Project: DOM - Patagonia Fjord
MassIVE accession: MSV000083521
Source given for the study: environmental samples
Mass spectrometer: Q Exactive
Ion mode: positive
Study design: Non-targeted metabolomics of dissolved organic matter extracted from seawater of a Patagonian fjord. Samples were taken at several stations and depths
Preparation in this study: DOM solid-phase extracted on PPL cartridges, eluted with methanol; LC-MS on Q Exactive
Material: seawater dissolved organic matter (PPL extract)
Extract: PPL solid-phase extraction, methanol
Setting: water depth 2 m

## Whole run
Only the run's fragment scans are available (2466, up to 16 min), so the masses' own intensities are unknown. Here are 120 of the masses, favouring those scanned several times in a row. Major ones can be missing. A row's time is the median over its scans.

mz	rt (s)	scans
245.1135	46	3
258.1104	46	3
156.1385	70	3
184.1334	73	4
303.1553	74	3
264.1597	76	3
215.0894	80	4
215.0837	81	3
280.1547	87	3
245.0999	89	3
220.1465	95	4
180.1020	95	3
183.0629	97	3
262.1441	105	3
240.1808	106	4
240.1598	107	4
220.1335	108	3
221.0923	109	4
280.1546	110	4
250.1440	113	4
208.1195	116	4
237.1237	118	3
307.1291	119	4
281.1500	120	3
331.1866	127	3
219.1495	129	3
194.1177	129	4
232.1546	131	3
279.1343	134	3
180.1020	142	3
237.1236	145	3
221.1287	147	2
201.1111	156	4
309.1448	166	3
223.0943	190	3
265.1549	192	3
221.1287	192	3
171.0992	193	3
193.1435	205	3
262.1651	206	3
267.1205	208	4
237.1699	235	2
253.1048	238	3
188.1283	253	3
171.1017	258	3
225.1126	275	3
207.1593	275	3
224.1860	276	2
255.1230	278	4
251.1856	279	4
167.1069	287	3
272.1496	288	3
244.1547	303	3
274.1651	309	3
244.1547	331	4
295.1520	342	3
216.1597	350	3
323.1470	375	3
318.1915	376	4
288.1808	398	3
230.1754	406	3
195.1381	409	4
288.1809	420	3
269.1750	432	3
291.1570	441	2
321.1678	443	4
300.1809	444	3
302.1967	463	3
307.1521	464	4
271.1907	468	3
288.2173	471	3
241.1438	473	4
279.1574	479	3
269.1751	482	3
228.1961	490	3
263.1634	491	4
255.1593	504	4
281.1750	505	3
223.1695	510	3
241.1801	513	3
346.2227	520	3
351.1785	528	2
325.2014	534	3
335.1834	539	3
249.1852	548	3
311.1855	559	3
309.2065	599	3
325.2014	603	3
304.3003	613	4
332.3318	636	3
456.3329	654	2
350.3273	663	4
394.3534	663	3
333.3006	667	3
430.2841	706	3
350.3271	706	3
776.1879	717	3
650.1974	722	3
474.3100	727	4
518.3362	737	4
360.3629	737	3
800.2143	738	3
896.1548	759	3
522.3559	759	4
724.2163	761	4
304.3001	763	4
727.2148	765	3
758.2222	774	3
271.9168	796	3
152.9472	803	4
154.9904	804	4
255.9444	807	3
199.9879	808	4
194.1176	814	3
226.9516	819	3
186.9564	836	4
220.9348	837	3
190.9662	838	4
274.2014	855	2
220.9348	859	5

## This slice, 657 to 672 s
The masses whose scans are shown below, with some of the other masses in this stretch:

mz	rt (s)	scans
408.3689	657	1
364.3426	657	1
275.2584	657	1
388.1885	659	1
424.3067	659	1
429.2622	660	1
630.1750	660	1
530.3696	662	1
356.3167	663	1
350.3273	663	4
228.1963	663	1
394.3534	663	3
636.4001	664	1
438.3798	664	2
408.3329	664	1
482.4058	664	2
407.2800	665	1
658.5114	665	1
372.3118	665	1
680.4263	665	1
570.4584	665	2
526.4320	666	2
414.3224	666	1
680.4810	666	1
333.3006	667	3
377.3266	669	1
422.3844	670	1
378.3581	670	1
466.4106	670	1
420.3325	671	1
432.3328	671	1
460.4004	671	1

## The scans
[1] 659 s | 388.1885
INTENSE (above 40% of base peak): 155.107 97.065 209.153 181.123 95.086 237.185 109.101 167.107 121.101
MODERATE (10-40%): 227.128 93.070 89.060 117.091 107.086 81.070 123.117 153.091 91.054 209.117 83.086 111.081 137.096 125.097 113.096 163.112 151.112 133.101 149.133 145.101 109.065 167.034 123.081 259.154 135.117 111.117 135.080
Low-mass fragments fit 167.107 C10H15O2+, 163.112 C11H15O+, 155.107 C9H15O2+, 153.091 C9H13O2+, 151.112 C10H15O+, 149.133 C11H17+, 145.101 C11H13+, 137.096 C9H13O+, 135.117 C10H15+, 135.080 C9H11O+, 133.101 C10H13+, 125.097 C8H13O+, 123.117 C9H15+, 117.091 C6H13O2+, 113.096 C7H13O+, 111.117 C8H15+, 111.081 C7H11O+, 109.101 C8H13+, 109.065 C7H9O+, 107.086 C8H11+, 97.065 C6H9O+, 95.086 C7H11+, 93.070 C7H9+, 91.054 C7H7+, 89.060 C4H9O2+, 83.086 C6H11+, 81.070 C6H9+. Tentative formulas, best first: C18H31NO6P+, score 0.21. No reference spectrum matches.

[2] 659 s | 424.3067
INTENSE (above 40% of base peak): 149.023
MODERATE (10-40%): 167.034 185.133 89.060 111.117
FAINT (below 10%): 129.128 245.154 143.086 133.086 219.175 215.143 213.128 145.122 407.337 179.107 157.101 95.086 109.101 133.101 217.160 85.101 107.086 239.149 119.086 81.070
Ion C24H42NO5+, likely [M+NH4]+ of C24H38O5; structure open.
Annotated peaks:
  219.175 C15H23O+
  215.143 C15H19O+
  185.133 C14H17+
  167.034 C8H7O4+
  149.023 C8H5O3+
  143.086 C11H11+
  129.128 C8H17O+
  111.117 C8H15+

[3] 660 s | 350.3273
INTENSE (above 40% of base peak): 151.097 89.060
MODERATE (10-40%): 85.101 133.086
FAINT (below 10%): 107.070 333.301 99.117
Ion C19H44NO4+, likely [M+NH4]+ of C19H40O4; structure open. Class: Organooxygen compounds.
Candidates for C19H40O4 [M+NH4]+, with the chance of each:
  2-[2-(2-tridecoxyethoxy)ethoxy]ethanol, CCCCCCCCCCCCCOCCOCCOCCO (0.50)
  2-[2-(2-tridecan-2-yloxyethoxy)ethoxy]ethanol, CCCCCCCCCCCC(C)OCCOCCOCCO (0.09)
  not listed (0.41)
Annotated peaks:
  151.097 C6H15O4+ loss of C13H29N
  107.070 C4H11O3+
  85.101 C6H13+

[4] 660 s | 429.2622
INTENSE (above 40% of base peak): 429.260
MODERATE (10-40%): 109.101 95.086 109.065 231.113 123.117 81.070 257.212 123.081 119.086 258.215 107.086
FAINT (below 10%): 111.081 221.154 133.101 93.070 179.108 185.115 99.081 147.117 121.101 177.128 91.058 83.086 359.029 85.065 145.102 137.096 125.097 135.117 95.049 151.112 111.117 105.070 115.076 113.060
Comes out with scan 2, and together they fit one molecule, C24H38O5, as [M+NH4]+ there and [M+Na]+ here. That would make the ion C24H38NaO5+.
Annotated peaks:
  429.260 precursor
  257.212 C15H29O3+ loss of C9H9NaO2
  221.154 C14H21O2+
  185.115 C8H18NaO3+
  177.128 C12H17O+
  151.112 C10H15O+
  147.117 C11H15+
  145.102 C11H13+
  137.096 C9H13O+
  135.117 C10H15+
  133.101 C10H13+
  125.097 C8H13O+
  123.117 C9H15+
  119.086 C9H11+
  115.076 C6H11O2+
  113.060 C6H9O2+
  111.117 C8H15+
  111.081 C7H11O+
  109.101 C8H13+
  109.065 C7H9O+
  107.086 C8H11+
  105.070 C8H9+
  99.081 C6H11O+
  95.086 C7H11+
  95.049 C6H7O+
  93.070 C7H9+
  85.065 C5H9O+
  83.086 C6H11+
  81.070 C6H9+

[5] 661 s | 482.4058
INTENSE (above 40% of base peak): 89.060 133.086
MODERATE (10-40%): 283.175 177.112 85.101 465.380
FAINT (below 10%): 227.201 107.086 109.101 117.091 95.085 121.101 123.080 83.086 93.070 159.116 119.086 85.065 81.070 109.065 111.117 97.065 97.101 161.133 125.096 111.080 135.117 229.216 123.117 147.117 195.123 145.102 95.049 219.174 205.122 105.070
Ion C25H56NO7+, likely [M+NH4]+ of C25H52O7; structure open.
Candidates for C25H52O7 [M+NH4]+, with the chance of each:
  CCCCCCCCCCCCCOCCOCCOCCOCCOCCOCCO (0.13)
  CCCCCCCCCCCC(C)OCCOCCOCCOCCOCCOCCO (in silico) (0.07)
  not listed (0.80)
Annotated peaks:
  465.380 C25H53O7+ loss of NH3
  283.175 C12H27O7+ loss of C13H29N
  229.216 C14H29O2+
  227.201 C14H27O2+
  195.123 C8H19O5+
  161.133 C12H17+
  159.116 C12H15+
  147.117 C11H15+
  145.102 C11H13+
  135.117 C10H15+
  125.096 C8H13O+
  123.117 C9H15+
  119.086 C9H11+
  117.091 C6H13O2+
  111.117 C8H15+
  111.080 C7H11O+
  109.101 C8H13+
  109.065 C7H9O+
  107.086 C8H11+
  97.101 C7H13+
  97.065 C6H9O+
  95.085 C7H11+
  95.049 C6H7O+
  93.070 C7H9+
  85.101 C6H13+
  85.065 C5H9O+
  83.086 C6H11+
  81.070 C6H9+

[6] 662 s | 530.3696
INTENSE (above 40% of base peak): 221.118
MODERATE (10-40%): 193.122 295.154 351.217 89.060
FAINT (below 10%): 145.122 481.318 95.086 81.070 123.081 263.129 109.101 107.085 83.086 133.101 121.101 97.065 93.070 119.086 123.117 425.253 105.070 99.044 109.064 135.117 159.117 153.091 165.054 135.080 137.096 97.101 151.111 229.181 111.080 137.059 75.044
Low-mass fragments fit 145.122 C8H17O2+, 109.101 C8H13+, 107.085 C8H11+, 95.086 C7H11+, 89.060 C4H9O2+, 81.070 C6H9+. No confident formula. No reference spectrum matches.

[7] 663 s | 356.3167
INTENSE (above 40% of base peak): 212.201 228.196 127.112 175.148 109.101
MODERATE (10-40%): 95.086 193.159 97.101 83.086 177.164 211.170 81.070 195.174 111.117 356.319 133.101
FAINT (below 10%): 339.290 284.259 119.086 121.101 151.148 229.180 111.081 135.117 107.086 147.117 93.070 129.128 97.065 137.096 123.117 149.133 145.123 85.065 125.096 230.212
Ion formula C21H42NO3+; adduct and structure open.
Annotated peaks:
  356.319 precursor
  339.290 C21H39O3+ loss of NH3
  284.259 C17H34NO2+ loss of C4H8O
  229.180 C13H25O3+ loss of C8H17N
  228.196 C13H26NO2+ loss of C8H16O
  212.201 C13H26NO+ loss of C8H16O2
  211.170 C13H23O2+ loss of C8H19NO
  195.174 C13H23O+ loss of C8H19NO2
  193.159 C13H21O+
  177.164 C13H21+
  175.148 C13H19+
  151.148 C11H19+
  147.117 C11H15+
  137.096 C9H13O+
  135.117 C10H15+
  133.101 C10H13+
  129.128 C8H17O+
  127.112 C8H15O+
  123.117 C9H15+
  119.086 C9H11+
  111.117 C8H15+
  111.081 C7H11O+
  109.101 C8H13+
  107.086 C8H11+
  97.101 C7H13+
  97.065 C6H9O+
  95.086 C7H11+
  93.070 C7H9+
  83.086 C6H11+
  81.070 C6H9+

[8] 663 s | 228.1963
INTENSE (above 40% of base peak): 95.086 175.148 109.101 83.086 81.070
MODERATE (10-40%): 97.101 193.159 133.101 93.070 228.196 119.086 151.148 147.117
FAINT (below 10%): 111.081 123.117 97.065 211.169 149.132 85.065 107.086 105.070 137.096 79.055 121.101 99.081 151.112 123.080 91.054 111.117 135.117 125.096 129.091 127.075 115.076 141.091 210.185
Ion formula C13H26NO2+; adduct and structure open. Class: Fatty Acyls.
Annotated peaks:
  228.196 precursor
  211.169 C13H23O2+ loss of NH3
  193.159 C13H21O+ loss of H2O + NH3
  175.148 C13H19+ loss of 2 H2O + NH3
  151.148 C11H19+ loss of C2H7NO2
  151.112 C10H15O+
  149.132 C11H17+
  147.117 C11H15+
  133.101 C10H13+
  123.117 C9H15+ loss of C4H11NO2
  119.086 C9H11+
  111.081 C7H11O+ loss of C6H15NO
  109.101 C8H13+ loss of C5H13NO2
  107.086 C8H11+
  105.070 C8H9+
  99.081 C6H11O+ loss of C7H15NO
  97.101 C7H13+ loss of C6H13NO2
  97.065 C6H9O+ loss of C7H17NO
  95.086 C7H11+ loss of C6H15NO2
  93.070 C7H9+
  91.054 C7H7+
  85.065 C5H9O+ loss of C8H17NO
  83.086 C6H11+ loss of C7H15NO2
  81.070 C6H9+ loss of C7H17NO2
  79.055 C6H7+

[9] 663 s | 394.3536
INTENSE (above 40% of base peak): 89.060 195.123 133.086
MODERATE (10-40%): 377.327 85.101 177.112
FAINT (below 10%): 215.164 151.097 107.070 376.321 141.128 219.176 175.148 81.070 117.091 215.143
Ion C21H48NO5+, likely [M+NH4]+ of C21H44O5; structure open. Class: Organooxygen compounds.
Candidates for C21H44O5 [M+NH4]+, with the chance of each:
  2-[2-[2-(2-tridecoxyethoxy)ethoxy]ethoxy]ethanol, CCCCCCCCCCCCCOCCOCCOCCOCCO (0.13)
  2-[2-[2-(2-tridecan-7-yloxyethoxy)ethoxy]ethoxy]ethanol, CCCCCCC(CCCCCC)OCCOCCOCCOCCO (0.06)
  CCCCCCCCCCCC(C)OCCOCCOCCOCCO (in silico) (0.04)
  not listed (0.77)
Annotated peaks:
  377.327 C21H45O5+ loss of NH3
  215.164 C12H23O3+
  195.123 C8H19O5+ loss of C13H29N
  151.097 C6H15O4+
  141.128 C9H17O+
  107.070 C4H11O3+
  85.101 C6H13+

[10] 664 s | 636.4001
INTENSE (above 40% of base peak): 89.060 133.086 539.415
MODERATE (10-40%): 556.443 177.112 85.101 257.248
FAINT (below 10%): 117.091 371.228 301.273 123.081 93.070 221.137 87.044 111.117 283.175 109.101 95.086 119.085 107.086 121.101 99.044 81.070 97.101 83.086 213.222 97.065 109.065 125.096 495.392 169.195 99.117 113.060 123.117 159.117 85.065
Likely CCCCCCCCCCCCOCCOCCOCCOCCOCCOCCOCCOCCOS(=O)(=O)O or a close isomer (C28H58O12S, [M+NH4]+). Class: Organic sulfuric acids and derivatives.
Annotated peaks:
  539.415 C28H59O9+ loss of H3NO3S
  371.228 C16H35O9+
  301.273 C18H37O3+
  283.175 C12H27O7+
  257.248 C16H33O2+
  177.112 C8H17O4+
  133.086 C6H13O3+
  117.091 C6H13O2+
  111.117 C8H15+
  109.101 C8H13+
  93.070 C7H9+
  89.060 C4H9O2+
  87.044 C4H7O2+
  85.101 C6H13+

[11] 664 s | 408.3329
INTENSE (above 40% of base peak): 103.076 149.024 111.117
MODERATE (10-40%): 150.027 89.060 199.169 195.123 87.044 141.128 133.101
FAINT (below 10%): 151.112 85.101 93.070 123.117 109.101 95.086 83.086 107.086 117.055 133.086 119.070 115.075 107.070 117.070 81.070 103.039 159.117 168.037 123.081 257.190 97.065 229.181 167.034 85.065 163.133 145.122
Tentative composition C21H46NO6+. A better scan would help confirm this.
Annotated peaks:
  199.169 C12H23O2+
  195.123 C8H19O5+
  163.133 C8H19O3+
  159.117 C12H15+
  151.112 C10H15O+
  145.122 C8H17O2+
  141.128 C9H17O+
  133.101 C10H13+
  123.117 C9H15+
  119.070 C5H11O3+
  117.070 C9H9+
  117.055 C5H9O3+
  115.075 C6H11O2+
  111.117 C8H15+
  109.101 C8H13+
  107.086 C8H11+
  107.070 C4H11O3+
  103.076 C5H11O2+
  103.039 C4H7O3+
  97.065 C6H9O+
  95.086 C7H11+
  93.070 C7H9+
  87.044 C4H7O2+
  85.101 C6H13+
  85.065 C5H9O+
  83.086 C6H11+
  81.070 C6H9+

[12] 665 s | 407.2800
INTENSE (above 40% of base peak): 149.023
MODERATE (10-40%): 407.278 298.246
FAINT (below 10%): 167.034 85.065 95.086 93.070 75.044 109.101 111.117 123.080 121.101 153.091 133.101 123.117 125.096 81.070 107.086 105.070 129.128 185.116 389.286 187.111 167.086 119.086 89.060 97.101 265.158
Ion C24H39O5+, likely [M+H]+ of C24H38O5; structure open.
Annotated peaks:
  407.278 precursor
  167.034 C8H7O4+
  149.023 C8H5O3+
  95.086 C7H11+
  93.070 C7H9+
  85.065 C5H9O+

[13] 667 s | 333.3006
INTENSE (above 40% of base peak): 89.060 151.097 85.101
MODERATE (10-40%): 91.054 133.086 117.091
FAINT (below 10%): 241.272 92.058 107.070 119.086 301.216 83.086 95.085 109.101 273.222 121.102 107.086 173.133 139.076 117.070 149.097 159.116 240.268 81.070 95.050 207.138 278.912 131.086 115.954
Elutes with scan 3, and the two masses fit one molecule, C19H40O4, as [M+NH4]+ there and [M+H]+ here. [M+H]+ of C19H40O4; a weak lead is 2-[2-(2-tridecoxyethoxy)ethoxy]ethanol, CCCCCCCCCCCCCOCCOCCOCCO or something close to it. Class: Organooxygen compounds.
Annotated peaks:
  151.097 C6H15O4+ loss of C13H26
  119.086 C9H11+
  117.091 C6H13O2+
  109.101 C8H13+
  107.070 C4H11O3+
  95.085 C7H11+
  91.054 C7H7+
  85.101 C6H13+
  83.086 C6H11+

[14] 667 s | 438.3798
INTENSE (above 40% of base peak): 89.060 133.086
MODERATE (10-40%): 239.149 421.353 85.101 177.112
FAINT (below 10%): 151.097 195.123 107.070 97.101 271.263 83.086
Ion C23H52NO6+, likely [M+NH4]+ of C23H48O6; structure open. Class: Organooxygen compounds.
Annotated peaks:
  421.353 C23H49O6+ loss of NH3
  239.149 C10H23O6+ loss of C13H29N
  151.097 C6H15O4+
  85.101 C6H13+

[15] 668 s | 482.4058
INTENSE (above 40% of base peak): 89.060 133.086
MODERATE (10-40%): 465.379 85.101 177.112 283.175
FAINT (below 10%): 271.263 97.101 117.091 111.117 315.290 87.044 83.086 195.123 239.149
Ion C25H56NO7+, likely [M+NH4]+ of C25H52O7; structure open. Class: Organooxygen compounds.
Annotated peaks:
  465.379 C25H53O7+ loss of NH3
  283.175 C12H27O7+ loss of C13H29N
  85.101 C6H13+

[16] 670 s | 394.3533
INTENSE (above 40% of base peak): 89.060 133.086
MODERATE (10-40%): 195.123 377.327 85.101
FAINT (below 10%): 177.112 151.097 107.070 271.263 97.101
Ion C21H48NO5+, likely [M+NH4]+ of C21H44O5; structure open.
Candidates for C21H44O5 [M+NH4]+, with the chance of each:
  2-[2-[2-(2-tridecoxyethoxy)ethoxy]ethoxy]ethanol, CCCCCCCCCCCCCOCCOCCOCCOCCO (0.13)
  2-[2-[2-(2-tridecan-7-yloxyethoxy)ethoxy]ethoxy]ethanol, CCCCCCC(CCCCCC)OCCOCCOCCOCCO (0.06)
  CCCCCCCCCCCC(C)OCCOCCOCCOCCO (in silico) (0.04)
  not listed (0.77)
Annotated peaks:
  377.327 C21H45O5+ loss of NH3
  195.123 C8H19O5+ loss of C13H29N
  151.097 C6H15O4+
  107.070 C4H11O3+
  85.101 C6H13+

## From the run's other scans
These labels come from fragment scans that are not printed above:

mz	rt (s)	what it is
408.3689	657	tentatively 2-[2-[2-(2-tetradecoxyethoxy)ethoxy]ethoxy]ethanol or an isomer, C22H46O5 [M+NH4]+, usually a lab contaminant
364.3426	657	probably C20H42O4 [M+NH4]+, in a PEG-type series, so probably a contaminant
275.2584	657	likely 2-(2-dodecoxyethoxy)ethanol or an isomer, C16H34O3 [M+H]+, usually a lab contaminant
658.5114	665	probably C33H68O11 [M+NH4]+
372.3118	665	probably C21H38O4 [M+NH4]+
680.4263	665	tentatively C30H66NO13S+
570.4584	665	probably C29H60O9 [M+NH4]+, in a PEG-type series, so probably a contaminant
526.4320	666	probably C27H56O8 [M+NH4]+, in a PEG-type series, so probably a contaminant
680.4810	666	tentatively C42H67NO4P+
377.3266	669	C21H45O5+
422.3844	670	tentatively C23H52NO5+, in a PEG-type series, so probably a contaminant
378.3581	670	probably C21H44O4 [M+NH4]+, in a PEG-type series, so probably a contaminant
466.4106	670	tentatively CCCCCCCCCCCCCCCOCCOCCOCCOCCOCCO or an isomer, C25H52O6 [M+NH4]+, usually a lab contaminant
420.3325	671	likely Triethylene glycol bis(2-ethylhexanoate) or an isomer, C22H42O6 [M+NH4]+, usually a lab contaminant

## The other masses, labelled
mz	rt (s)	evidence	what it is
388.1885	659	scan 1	unknown
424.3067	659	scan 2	probably C24H38O5 [M+NH4]+
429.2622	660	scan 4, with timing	probably [M+Na]+ of the molecule that gives 407.2800 (C24H38O5)
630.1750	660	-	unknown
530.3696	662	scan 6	unknown
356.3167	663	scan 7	C21H42NO3+
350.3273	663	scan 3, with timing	probably [M+NH4]+ of the molecule that gives 333.3006 (tentatively 2-[2-(2-tridecoxyethoxy)ethoxy]ethanol or an isomer), usually a lab contaminant
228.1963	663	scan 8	C13H26NO2+
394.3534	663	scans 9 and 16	probably C21H44O5 [M+NH4]+, in a PEG-type series, so probably a contaminant
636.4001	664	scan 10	likely CCCCCCCCCCCCOCCOCCOCCOCCOCCOCCOCCOCCOS(=O)(=O)O or an isomer, C28H58O12S [M+NH4]+, usually a lab contaminant
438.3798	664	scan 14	probably C23H48O6 [M+NH4]+, in a PEG-type series, so probably a contaminant
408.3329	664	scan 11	tentatively C21H46NO6+
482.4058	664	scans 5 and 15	probably C25H52O7 [M+NH4]+, in a PEG-type series, so probably a contaminant
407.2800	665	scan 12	probably C24H38O5 [M+H]+
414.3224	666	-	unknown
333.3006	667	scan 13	tentatively 2-[2-(2-tridecoxyethoxy)ethoxy]ethanol or an isomer, C19H40O4 [M+H]+, usually a lab contaminant
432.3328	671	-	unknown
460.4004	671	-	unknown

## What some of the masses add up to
- At 665 s, 2 masses probably come from one molecule, C24H38O5: 407.2800 [M+H]+ and 429.2622 [M+Na]+.
- At 667 s, 2 masses probably come from one molecule, tentatively 2-[2-(2-tridecoxyethoxy)ethoxy]ethanol or an isomer (C19H40O4), usually a lab contaminant: 333.3006 [M+H]+ and 350.3273 [M+NH4]+.